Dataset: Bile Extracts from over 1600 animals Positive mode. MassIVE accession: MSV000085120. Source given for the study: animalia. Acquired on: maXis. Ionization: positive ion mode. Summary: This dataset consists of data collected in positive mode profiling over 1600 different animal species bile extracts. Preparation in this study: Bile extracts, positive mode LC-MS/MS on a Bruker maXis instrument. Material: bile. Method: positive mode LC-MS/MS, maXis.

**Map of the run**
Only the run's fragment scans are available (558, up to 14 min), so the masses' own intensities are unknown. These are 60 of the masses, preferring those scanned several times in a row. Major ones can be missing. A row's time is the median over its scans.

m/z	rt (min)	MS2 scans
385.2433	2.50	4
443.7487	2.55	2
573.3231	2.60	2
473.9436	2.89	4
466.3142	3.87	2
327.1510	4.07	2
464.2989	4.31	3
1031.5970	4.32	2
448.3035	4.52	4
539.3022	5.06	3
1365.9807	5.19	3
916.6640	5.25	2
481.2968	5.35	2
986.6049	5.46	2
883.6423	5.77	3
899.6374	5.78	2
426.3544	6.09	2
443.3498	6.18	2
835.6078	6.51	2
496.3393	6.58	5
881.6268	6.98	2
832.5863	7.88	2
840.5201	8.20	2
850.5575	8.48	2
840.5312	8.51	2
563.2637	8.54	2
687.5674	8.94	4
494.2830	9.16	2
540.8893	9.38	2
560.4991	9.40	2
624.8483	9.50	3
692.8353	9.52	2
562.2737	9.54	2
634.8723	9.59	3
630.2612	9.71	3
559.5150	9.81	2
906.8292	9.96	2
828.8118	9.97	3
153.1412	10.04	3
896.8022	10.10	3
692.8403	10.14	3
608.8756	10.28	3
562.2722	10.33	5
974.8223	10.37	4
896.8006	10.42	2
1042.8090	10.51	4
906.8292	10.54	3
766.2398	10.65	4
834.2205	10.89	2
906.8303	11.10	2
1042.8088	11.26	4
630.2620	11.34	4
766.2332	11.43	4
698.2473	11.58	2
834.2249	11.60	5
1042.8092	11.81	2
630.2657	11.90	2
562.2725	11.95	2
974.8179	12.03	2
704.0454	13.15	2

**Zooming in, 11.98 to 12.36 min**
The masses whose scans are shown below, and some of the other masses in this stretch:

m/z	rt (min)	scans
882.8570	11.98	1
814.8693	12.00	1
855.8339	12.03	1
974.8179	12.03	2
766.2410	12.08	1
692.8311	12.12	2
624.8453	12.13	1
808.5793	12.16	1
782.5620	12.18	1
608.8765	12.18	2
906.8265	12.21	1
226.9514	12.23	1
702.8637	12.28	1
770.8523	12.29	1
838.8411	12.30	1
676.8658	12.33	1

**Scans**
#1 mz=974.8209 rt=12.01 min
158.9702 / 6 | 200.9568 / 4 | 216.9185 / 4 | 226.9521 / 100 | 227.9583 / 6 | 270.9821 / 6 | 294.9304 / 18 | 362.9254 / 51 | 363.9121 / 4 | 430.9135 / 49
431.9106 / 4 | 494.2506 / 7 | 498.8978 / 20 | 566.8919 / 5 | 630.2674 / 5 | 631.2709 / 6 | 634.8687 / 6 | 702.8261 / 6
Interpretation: Reads as salt cluster ion (C14H14O28Na15+).

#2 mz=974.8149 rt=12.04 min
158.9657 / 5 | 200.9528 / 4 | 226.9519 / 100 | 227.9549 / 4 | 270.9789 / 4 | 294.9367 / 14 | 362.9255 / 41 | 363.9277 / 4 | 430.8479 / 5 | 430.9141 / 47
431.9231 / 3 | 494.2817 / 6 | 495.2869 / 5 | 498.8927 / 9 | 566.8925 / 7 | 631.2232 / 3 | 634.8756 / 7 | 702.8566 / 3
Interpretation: Tentative composition C63H108NO6+. This scan alone may not settle the call. Much of the strong signal is not assigned to this ion.

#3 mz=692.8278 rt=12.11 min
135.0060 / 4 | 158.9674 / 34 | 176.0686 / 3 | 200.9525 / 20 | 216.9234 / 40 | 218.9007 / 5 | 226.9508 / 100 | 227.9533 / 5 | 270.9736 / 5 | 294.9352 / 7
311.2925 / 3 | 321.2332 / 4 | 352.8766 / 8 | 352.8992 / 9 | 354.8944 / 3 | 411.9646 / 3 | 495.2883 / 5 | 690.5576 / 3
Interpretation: Reads as inorganic or metal-containing ion.

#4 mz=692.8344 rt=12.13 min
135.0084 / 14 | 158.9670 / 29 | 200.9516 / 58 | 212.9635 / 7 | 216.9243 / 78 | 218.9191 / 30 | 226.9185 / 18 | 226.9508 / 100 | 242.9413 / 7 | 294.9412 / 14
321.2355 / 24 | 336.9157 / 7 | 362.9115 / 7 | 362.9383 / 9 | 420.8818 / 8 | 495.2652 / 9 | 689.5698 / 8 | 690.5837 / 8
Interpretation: Reads as inorganic or metal-containing ion.

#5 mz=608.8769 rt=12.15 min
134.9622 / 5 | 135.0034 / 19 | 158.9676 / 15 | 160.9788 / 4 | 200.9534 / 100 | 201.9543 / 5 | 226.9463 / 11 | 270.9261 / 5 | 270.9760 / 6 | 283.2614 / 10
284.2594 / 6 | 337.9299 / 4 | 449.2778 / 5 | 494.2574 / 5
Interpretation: Reads as inorganic or metal-containing ion.

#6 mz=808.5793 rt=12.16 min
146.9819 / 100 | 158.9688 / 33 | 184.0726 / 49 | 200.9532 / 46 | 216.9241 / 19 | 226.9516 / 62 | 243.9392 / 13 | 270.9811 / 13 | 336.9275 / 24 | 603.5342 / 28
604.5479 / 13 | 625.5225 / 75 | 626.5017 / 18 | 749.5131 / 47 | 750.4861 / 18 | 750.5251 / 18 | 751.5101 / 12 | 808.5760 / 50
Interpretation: Tentative composition C44H84NNaO8P+.
Annotated peaks: 808.5760: precursor | 749.5131: C41H75NaO8P+ (loss of C3H9N) | 146.9819: C2H5NaO4P+

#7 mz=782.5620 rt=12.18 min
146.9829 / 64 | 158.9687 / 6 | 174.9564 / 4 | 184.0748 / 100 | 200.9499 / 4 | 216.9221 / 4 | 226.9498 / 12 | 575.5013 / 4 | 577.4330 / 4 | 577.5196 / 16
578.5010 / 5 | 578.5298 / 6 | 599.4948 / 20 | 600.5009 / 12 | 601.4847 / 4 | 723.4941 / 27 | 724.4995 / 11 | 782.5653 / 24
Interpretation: Composition C42H82NNaO8P+; not identified further. Likely class: Glycerophospholipids.
Annotated peaks: 782.5653: precursor | 723.4941: C39H73NaO8P+ (loss of C3H9N) | 600.5009: C36H67NNaO4+ | 146.9829: C2H5NaO4P+

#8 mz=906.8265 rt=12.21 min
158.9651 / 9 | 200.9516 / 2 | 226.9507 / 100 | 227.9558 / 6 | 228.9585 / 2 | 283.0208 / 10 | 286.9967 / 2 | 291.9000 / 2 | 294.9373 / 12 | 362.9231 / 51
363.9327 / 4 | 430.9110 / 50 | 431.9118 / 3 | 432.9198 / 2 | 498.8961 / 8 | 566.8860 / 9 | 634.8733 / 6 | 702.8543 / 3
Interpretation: Reads as salt cluster ion.

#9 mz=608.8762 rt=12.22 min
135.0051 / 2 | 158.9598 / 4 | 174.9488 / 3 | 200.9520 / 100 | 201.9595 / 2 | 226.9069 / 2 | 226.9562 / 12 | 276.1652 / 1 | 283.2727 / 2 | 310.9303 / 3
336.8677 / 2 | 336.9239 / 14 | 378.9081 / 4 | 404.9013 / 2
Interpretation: Reads as inorganic or metal-containing ion.

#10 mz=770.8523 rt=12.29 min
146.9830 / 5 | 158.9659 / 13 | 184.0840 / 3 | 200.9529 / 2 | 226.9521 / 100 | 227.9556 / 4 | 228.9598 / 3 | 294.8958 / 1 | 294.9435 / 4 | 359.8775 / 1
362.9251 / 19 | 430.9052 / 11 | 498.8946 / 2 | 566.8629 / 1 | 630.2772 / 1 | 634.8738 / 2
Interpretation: Reads as salt cluster ion.

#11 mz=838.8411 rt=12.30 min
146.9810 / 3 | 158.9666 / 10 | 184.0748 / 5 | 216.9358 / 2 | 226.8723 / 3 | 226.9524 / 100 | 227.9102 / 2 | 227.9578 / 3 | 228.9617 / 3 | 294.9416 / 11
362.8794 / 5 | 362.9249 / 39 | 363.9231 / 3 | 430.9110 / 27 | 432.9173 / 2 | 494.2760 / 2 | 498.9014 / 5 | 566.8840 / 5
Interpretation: Reads as salt cluster ion.

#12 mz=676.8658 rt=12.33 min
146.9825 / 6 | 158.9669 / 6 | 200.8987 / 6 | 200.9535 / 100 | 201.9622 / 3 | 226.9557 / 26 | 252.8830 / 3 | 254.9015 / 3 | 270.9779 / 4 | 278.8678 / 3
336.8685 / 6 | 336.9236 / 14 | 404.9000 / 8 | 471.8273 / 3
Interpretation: Reads as inorganic or metal-containing ion.

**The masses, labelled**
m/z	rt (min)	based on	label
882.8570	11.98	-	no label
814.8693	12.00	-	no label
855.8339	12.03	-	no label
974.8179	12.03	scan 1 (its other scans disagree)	probably a salt cluster ion
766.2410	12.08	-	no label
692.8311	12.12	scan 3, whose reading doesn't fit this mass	no label
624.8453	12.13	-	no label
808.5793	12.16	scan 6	tentatively C44H84NNaO8P+
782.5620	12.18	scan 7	C42H82NNaO8P+
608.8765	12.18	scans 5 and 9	probably an inorganic or metal-containing ion
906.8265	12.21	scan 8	probably a salt cluster ion
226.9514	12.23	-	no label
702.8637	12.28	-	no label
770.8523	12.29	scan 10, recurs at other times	probably a salt cluster ion (perhaps background, or a peak's tail)
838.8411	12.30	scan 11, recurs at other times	probably a salt cluster ion (perhaps background, or a peak's tail)
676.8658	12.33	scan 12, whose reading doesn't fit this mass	no label